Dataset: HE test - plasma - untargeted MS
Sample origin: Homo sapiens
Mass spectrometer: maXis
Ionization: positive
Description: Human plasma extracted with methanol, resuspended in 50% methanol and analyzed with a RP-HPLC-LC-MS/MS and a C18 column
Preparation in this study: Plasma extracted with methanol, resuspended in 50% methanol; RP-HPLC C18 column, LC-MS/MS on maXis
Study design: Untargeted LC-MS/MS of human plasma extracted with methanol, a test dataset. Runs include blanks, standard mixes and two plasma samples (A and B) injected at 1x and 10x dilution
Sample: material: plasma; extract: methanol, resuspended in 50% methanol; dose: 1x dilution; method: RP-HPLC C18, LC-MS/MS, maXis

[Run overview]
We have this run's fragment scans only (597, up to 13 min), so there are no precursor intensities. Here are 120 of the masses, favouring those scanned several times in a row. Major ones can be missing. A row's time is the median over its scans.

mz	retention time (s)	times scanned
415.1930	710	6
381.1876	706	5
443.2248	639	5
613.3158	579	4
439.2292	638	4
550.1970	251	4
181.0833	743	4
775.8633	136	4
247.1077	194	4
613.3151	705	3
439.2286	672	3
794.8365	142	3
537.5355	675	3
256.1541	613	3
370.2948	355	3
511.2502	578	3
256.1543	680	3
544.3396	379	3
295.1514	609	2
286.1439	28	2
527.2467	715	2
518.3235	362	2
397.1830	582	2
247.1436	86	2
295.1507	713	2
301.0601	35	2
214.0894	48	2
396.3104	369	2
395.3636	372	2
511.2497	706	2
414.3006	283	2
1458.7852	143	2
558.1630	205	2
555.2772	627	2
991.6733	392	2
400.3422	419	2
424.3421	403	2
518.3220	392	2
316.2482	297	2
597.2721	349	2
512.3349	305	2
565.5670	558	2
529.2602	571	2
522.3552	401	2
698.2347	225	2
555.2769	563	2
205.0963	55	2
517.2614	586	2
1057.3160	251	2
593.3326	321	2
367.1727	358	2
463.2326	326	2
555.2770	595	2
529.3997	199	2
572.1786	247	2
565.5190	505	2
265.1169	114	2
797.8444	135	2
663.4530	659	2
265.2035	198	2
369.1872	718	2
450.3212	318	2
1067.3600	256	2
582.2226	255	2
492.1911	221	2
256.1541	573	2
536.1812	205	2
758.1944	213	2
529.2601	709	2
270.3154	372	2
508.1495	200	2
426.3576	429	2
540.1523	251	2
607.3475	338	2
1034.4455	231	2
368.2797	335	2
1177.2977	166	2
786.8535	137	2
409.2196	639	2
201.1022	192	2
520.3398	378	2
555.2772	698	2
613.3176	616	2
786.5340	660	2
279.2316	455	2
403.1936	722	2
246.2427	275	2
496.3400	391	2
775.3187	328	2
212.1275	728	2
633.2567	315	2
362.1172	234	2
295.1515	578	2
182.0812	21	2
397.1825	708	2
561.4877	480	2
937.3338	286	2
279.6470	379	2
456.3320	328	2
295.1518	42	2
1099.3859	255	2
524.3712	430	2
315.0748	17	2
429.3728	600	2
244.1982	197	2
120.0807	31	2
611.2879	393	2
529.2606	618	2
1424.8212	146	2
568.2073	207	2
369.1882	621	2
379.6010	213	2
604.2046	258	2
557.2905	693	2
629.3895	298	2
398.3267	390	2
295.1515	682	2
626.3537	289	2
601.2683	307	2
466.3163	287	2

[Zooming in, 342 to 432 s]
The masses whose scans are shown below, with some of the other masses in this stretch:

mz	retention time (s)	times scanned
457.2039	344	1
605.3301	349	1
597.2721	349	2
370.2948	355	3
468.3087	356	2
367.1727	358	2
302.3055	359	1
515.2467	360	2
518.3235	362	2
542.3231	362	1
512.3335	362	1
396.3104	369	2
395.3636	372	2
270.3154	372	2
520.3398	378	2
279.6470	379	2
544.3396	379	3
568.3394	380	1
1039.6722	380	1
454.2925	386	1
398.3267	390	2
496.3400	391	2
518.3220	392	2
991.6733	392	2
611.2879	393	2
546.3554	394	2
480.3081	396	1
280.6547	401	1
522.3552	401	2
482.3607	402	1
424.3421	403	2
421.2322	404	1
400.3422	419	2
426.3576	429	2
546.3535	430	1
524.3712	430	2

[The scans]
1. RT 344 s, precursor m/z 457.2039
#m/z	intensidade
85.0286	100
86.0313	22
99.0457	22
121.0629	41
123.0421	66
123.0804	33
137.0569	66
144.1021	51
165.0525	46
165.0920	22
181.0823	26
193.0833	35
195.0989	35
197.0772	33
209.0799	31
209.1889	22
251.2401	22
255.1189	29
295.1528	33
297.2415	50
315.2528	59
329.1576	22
Tentative composition C20H34NaO10+. This spectrum alone may not be enough to confirm it. (p = 0.65).
Fragment ions: 85.0286 C4H5O2+ | 121.0629 C6H10NaO+ | 165.0525 C7H10NaO3+ | 165.0920 C10H13O2+ | 329.1576 C14H26NaO7+

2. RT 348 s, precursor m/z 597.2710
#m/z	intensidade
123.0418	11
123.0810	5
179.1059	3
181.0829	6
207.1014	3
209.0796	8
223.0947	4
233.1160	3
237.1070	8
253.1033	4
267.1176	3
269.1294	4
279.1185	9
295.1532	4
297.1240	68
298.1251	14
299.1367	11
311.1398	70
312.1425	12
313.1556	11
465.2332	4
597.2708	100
Tentative composition C34H37N4O6+. (p = 0.73).
Fragment ions: 179.1059 C11H15O2+ | 207.1014 C12H15O3+ | 267.1176 C21H15+ | 269.1294 C16H17N2O2+ | 295.1532 C16H23O5+ | 297.1240 C17H17N2O3+ | 299.1367 C14H21NO6+• | 311.1398 C18H19N2O3+ | 313.1556 C18H21N2O3+ | 597.2708 C34H37N4O6+ precursor
Ranked candidates for C34H36N4O6 [M+H]+: C=CC1=C(C)C(=O)NC1=Cc1[nH]c(C=c2[nH]c3c(c2CCC(=O)O)CCCC2=C(CC)C(=O)N=C2C=3)c(CCC(=O)O)c1C (11%) | C=CC1=C(C)C(C=c2[nH]c(=Cc3[nH]c(C=C4NC(=O)C(C)=C4C=C)c(C)c3CCC(=O)O)c(CCC(=O)OC)c2C)=NC1=O (in silico) (3%) | none of these (86%)

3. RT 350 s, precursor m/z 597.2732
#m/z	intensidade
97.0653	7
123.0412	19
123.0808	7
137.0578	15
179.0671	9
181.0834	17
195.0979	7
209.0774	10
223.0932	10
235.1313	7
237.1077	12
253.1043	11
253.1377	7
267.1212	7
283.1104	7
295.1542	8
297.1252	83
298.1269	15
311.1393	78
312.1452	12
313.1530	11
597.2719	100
Low-mass fragments fit 97.0653 C6H9O+.

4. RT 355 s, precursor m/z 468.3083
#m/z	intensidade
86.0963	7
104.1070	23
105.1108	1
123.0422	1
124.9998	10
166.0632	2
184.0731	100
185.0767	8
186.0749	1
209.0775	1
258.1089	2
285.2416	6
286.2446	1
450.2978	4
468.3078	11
LPC 14:0, C22H46NO7P, [M+H]+; lysophosphatidylcholine by its class-specific fragments. The spectrum gives chain length, not branching or attachment site.
Fragment ions: 86.0963 C5H12N+ | 104.1070 C5H14NO+ | 124.9998 C2H6O4P+ | 184.0731 C5H15NO4P+ | 285.2416 C17H33O3+ | 450.2978 C22H45NO6P+ | 468.3078 C22H47NO7P+ precursor

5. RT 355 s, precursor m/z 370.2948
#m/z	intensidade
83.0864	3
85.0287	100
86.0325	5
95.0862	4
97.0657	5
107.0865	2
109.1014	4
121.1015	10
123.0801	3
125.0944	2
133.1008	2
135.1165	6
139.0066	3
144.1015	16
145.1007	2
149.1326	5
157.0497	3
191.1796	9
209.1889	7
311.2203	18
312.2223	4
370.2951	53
Fragments are those of a acylcarnitine. Mass fits CAR 14:1, C21H39NO4, as [M+H]+.
Fragment ions: 85.0287 C4H5O2+ | 95.0862 C7H11+ | 97.0657 C6H9O+ | 109.1014 C8H13+ | 121.1015 C9H13+ | 135.1165 C10H15+ | 144.1015 C7H14NO2+ | 149.1326 C11H17+ | 191.1796 C14H23+ | 370.2951 C21H40NO4+ precursor

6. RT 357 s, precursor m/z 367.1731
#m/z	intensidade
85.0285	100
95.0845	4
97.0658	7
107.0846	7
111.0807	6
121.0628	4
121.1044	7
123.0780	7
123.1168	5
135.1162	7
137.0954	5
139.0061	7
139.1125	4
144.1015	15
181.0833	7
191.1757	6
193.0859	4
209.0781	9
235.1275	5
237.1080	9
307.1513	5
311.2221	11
Low-mass fragments fit 144.1015 C7H14NO2+, 123.1168 C9H15+, 111.0807 C7H11O+, 85.0285 C4H5O2+.

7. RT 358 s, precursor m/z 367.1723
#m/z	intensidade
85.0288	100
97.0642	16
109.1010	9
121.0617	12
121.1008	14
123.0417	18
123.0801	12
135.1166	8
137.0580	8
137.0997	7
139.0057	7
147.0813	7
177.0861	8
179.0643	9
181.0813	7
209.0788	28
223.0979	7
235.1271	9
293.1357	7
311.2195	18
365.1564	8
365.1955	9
Tentative composition C17H28NaO7+. This spectrum alone may not be enough to confirm it. (p = 0.70).
Fragment ions: 85.0288 C4H5O2+ | 97.0642 C6H9O+ | 109.1010 C8H13+ | 121.0617 C6H10NaO+ | 121.1008 C9H13+ | 135.1166 C10H15+ | 147.0813 C10H11O+ | 293.1357 C14H22NaO5+

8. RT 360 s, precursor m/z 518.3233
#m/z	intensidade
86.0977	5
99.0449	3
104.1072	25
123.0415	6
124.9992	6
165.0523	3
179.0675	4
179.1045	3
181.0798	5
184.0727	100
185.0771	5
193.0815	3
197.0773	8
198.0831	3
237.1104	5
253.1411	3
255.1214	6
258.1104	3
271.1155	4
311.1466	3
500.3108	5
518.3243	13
[M+H]+ of LPC 18:3, C26H48NO7P (rule-based lipid annotation). Double-bond position and branching are not determined.
Fragment ions: 104.1072 C5H14NO+ | 124.9992 C2H6O4P+ | 184.0727 C5H15NO4P+ | 518.3243 C26H49NO7P+ precursor

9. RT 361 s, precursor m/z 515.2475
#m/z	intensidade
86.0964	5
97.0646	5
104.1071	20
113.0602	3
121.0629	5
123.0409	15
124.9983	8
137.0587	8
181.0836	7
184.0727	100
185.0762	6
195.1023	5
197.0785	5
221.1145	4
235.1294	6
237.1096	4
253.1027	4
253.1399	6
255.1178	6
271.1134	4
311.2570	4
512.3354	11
Low-mass fragments fit 104.1071 C5H14NO+, 86.0964 C5H12N+. Often a marker: 104.1071 (choline); isomers are possible.

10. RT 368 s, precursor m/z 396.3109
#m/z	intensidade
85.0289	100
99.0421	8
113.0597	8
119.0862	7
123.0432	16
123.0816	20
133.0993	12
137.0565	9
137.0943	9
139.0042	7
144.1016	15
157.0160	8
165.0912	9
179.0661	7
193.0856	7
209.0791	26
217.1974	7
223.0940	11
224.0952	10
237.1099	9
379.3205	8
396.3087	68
Tentative composition C23H42NO4+. (p = 0.86). Class: Fatty Acyls.
Fragment ions: 85.0289 C4H5O2+ | 113.0597 C6H9O2+ | 119.0862 C9H11+ | 144.1016 C7H14NO2+ | 165.0912 C10H13O2+ | 396.3087 C23H42NO4+ precursor

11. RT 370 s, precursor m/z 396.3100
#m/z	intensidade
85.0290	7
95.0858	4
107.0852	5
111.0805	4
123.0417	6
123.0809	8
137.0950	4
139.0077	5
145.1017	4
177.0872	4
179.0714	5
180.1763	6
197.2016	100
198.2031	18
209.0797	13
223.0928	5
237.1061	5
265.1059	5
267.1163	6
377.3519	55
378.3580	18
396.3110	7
Tentative composition C23H42NO4+. This scan alone may not settle the call. Much of the strong signal is not assigned to this ion.

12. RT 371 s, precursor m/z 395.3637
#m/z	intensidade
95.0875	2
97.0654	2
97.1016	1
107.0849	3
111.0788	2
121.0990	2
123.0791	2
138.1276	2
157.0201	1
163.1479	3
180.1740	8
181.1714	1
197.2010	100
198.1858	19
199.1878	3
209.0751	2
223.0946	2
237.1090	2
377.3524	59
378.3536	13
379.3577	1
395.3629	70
Tentative composition C24H47N2O2+. (p = 0.78).
Fragment ions: 180.1740 C12H22N+ | 197.2010 C12H25N2+ | 198.1858 C12H24NO+ | 377.3524 C24H45N2O+ | 395.3629 C24H47N2O2+ precursor
Ranked candidates for C24H46N2O2 [M+H]+: 1,14-diazacyclohexacosane-2,15-dione, O=C1CCCCCCCCCCCNC(=O)CCCCCCCCCCCN1 (35%) | none of these (65%)

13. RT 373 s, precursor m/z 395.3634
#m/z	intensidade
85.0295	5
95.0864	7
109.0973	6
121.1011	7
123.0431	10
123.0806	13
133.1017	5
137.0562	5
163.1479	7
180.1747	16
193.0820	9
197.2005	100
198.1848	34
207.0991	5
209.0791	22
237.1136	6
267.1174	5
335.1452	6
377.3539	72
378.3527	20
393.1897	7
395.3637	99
Tentative composition C24H47N2O2+. (p = 0.77).
Fragment ions: 95.0864 C7H11+ | 121.1011 C9H13+ | 133.1017 C10H13+ | 163.1479 C12H19+ | 180.1747 C12H22N+ | 197.2005 C12H25N2+ | 198.1848 C12H24NO+ | 395.3637 C24H47N2O2+ precursor

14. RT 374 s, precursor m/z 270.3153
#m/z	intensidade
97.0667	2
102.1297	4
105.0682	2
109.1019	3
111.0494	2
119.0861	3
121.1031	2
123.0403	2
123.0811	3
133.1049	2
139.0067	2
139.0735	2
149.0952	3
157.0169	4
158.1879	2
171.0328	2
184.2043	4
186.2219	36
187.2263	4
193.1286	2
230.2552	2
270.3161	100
Composition C18H40N+; not identified further. (p = 0.96). Class: Organonitrogen compounds. This scan alone may not settle the call.
Fragment ions: 186.2219 C12H28N+ | 270.3161 C18H40N+ precursor

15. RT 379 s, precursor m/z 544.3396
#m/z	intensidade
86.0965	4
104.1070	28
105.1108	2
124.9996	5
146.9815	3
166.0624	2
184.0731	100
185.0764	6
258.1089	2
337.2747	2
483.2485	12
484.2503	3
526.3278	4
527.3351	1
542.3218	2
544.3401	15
Likely the lipid LPC 20:4 (C28H50NO7P, [M+H]+). (p = 0.88).
Fragment ions: 86.0965 C5H12N+ | 104.1070 C5H14NO+ | 124.9996 C2H6O4P+ | 184.0731 C5H15NO4P+ | 526.3278 C28H49NO6P+ | 544.3401 C28H51NO7P+ precursor

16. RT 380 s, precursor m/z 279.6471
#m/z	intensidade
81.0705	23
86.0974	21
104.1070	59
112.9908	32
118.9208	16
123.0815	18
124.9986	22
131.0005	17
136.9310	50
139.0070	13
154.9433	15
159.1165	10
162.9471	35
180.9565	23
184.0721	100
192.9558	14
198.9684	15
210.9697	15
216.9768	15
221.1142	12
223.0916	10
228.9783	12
Not annotated.

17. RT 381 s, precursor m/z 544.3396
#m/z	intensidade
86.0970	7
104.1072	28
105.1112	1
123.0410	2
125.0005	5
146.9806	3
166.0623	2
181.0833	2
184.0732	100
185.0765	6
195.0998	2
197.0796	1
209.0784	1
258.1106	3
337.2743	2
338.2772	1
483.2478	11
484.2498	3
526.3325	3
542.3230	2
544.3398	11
Likely the lipid LPC 20:4 (C28H50NO7P, [M+H]+). (p = 0.73).
Fragment ions: 86.0970 C5H12N+ | 104.1072 C5H14NO+ | 125.0005 C2H6O4P+ | 184.0732 C5H15NO4P+ | 544.3398 C28H51NO7P+ precursor

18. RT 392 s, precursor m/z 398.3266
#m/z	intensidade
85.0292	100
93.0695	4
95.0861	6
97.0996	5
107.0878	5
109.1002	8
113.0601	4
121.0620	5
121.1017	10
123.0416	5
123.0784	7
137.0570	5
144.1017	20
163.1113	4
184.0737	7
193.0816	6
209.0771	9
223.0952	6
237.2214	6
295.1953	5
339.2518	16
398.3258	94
Fragments are those of a acylcarnitine. Mass fits CAR 16:1, C23H43NO4, as [M+H]+.
Fragment ions: 85.0292 C4H5O2+ | 93.0695 C7H9+ | 95.0861 C7H11+ | 109.1002 C8H13+ | 113.0601 C6H9O2+ | 121.1017 C9H13+ | 144.1017 C7H14NO2+ | 163.1113 C11H15O+ | 237.2214 C16H29O+ | 398.3258 C23H44NO4+ precursor

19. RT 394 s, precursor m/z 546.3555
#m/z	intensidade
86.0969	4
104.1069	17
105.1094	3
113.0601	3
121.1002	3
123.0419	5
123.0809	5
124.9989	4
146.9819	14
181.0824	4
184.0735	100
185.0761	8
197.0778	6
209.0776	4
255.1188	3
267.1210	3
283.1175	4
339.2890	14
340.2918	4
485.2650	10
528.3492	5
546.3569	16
Likely the lipid LPC 20:3 (C28H52NO7P, [M+H]+). This scan alone may not settle the call. (p = 0.71).
Fragment ions: 86.0969 C5H12N+ | 104.1069 C5H14NO+ | 124.9989 C2H6O4P+ | 184.0735 C5H15NO4P+ | 339.2890 C21H39O3+ | 546.3569 C28H53NO7P+ precursor

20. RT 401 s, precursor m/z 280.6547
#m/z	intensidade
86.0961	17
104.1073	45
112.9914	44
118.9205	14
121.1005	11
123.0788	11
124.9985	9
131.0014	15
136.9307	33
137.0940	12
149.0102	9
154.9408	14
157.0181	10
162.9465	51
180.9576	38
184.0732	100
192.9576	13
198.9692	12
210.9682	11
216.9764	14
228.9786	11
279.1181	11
Unknown.

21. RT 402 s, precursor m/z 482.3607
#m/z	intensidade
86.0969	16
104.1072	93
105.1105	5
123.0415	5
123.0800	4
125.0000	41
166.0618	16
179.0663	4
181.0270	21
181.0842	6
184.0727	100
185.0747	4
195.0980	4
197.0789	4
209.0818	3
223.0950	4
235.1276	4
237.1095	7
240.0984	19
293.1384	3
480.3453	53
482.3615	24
Likely the lipid LPC O-16:0 (C24H52NO6P, [M+H]+). (p = 0.73).
Fragment ions: 86.0969 C5H12N+ | 104.1072 C5H14NO+ | 125.0000 C2H6O4P+ | 166.0618 C5H13NO3P+ | 181.0270 C5H10O5P+ | 184.0727 C5H15NO4P+ | 482.3615 C24H53NO6P+ precursor

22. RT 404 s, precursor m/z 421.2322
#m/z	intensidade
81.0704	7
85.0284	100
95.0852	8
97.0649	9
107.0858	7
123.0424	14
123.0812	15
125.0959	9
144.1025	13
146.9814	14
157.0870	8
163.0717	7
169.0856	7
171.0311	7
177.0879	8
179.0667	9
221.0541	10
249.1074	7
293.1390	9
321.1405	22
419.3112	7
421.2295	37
[M+Na]+ of C18H39O7P; best candidate, uncertain: Tri(butoxyethyl)phosphate, CCCCOCCOP(=O)(OCCOCCCC)OCCOCCCC. (p = 0.58).
Fragment ions: 81.0704 C6H9+ | 85.0284 C4H5O2+ | 95.0852 C7H11+ | 97.0649 C6H9O+ | 107.0858 C8H11+ | 125.0959 C8H13O+ | 146.9814 C2H5NaO4P+ | 169.0856 C9H13O3+ | 221.0541 C6H15NaO5P+ | 421.2295 C18H39NaO7P+ precursor

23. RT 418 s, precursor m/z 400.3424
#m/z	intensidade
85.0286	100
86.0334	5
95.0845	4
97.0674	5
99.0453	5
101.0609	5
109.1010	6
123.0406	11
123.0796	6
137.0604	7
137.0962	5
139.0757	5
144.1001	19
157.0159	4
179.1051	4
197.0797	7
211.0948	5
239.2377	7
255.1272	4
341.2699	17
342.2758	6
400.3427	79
Composition C23H46NO4+; not identified further. (p = 0.99). Class: Fatty Acyls.
Fragment ions: 85.0286 C4H5O2+ | 95.0845 C7H11+ | 109.1010 C8H13+ | 137.0962 C9H13O+ | 139.0757 C8H11O2+ | 239.2377 C16H31O+ | 400.3427 C23H46NO4+ precursor

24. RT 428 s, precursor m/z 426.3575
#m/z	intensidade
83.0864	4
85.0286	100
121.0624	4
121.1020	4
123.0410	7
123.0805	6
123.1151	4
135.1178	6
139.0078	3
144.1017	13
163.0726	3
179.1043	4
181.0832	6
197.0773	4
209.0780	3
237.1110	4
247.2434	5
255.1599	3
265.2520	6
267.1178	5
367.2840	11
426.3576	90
Lipid: CAR 18:1 (C25H47NO4, [M+H]+). Double-bond position and branching are not determined.
Fragment ions: 85.0286 C4H5O2+ | 121.1020 C9H13+ | 135.1178 C10H15+ | 144.1017 C7H14NO2+ | 265.2520 C18H33O+ | 367.2840 C22H39O4+ | 426.3576 C25H48NO4+ precursor

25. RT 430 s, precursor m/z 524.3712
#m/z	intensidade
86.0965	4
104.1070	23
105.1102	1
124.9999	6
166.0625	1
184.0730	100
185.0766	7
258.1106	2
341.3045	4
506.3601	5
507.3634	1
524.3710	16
Fragments are those of a lysophosphatidylcholine. Mass fits LPC 18:0, C26H54NO7P, as [M+H]+. Branching and the place of the chain on the backbone are not determined.
Fragment ions: 86.0965 C5H12N+ | 104.1070 C5H14NO+ | 124.9999 C2H6O4P+ | 184.0730 C5H15NO4P+ | 506.3601 C26H53NO6P+ | 524.3710 C26H55NO7P+ precursor

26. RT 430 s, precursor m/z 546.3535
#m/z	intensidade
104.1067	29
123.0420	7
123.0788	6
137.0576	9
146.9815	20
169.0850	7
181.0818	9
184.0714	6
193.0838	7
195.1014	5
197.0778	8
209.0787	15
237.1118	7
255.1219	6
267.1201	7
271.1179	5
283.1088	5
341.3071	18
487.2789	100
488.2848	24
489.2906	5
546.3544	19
Appears at about the same time as scan 25, and together they fit one molecule, C26H54NO7P, as [M+H]+ there and [M+Na]+ here. Likely the lipid LPC 18:0 (C26H54NO7P, [M+Na]+). (p = 0.83).
Fragment ions: 104.1067 C5H14NO+ | 146.9815 C2H5NaO4P+ | 169.0850 C9H13O3+ | 341.3071 C24H39N+• | 487.2789 C23H45NaO7P+ | 546.3544 C26H54NNaO7P+ precursor

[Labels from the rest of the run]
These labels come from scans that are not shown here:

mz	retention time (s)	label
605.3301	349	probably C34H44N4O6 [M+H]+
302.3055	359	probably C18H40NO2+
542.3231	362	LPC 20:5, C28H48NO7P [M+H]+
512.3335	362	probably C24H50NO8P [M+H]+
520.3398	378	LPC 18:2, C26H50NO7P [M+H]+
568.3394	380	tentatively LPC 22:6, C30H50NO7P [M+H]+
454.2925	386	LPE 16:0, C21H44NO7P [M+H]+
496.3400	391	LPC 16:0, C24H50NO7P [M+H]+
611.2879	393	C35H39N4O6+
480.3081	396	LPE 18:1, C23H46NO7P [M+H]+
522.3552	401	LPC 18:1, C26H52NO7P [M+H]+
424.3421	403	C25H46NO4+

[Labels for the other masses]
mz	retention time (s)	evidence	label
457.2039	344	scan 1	tentatively C20H34NaO10+
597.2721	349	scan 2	tentatively C34H37N4O6+
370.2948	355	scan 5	CAR 14:1, C21H39NO4 [M+H]+
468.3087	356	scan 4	LPC 14:0, C22H46NO7P [M+H]+
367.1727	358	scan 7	tentatively C17H28NaO7+
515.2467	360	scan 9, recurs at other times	no label (perhaps background, or a peak's tail)
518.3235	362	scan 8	LPC 18:3, C26H48NO7P [M+H]+
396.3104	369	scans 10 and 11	tentatively C23H42NO4+
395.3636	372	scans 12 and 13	tentatively C24H47N2O2+
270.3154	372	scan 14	probably C18H40N+
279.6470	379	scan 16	no label
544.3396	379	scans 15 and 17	likely LPC 20:4, C28H50NO7P [M+H]+
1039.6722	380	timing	probably [2M+H]+ of the molecule that gives 520.3398 (LPC 18:2)
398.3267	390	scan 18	CAR 16:1, C23H43NO4 [M+H]+
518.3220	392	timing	probably [M+Na]+ of the molecule that gives 496.3400 (LPC 16:0)
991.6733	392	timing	probably [2M+H]+ of the molecule that gives 496.3400 (LPC 16:0)
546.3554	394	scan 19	likely LPC 20:3, C28H52NO7P [M+H]+
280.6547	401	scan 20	no label
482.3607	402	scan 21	likely LPC O-16:0, C24H52NO6P [M+H]+
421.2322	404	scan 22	tentatively Tri(butoxyethyl)phosphate, C18H39O7P [M+Na]+, usually a lab contaminant
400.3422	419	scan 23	C23H46NO4+
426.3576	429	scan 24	CAR 18:1, C25H47NO4 [M+H]+
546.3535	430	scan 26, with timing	probably [M+Na]+ of the molecule that gives 524.3712 (LPC 18:0)
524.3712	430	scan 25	LPC 18:0, C26H54NO7P [M+H]+

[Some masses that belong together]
- At 378 s, 2 masses probably come from one molecule, LPC 18:2 (C26H50NO7P): 520.3398 [M+H]+ and 1039.6722 [2M+H]+.
- At 391 s, 3 masses probably come from one molecule, LPC 16:0 (C24H50NO7P): 496.3400 [M+H]+, 518.3220 [M+Na]+ and 991.6733 [2M+H]+.
- At 430 s, 2 masses probably come from one molecule, LPC 18:0 (C26H54NO7P): 524.3712 [M+H]+ and 546.3535 [M+Na]+.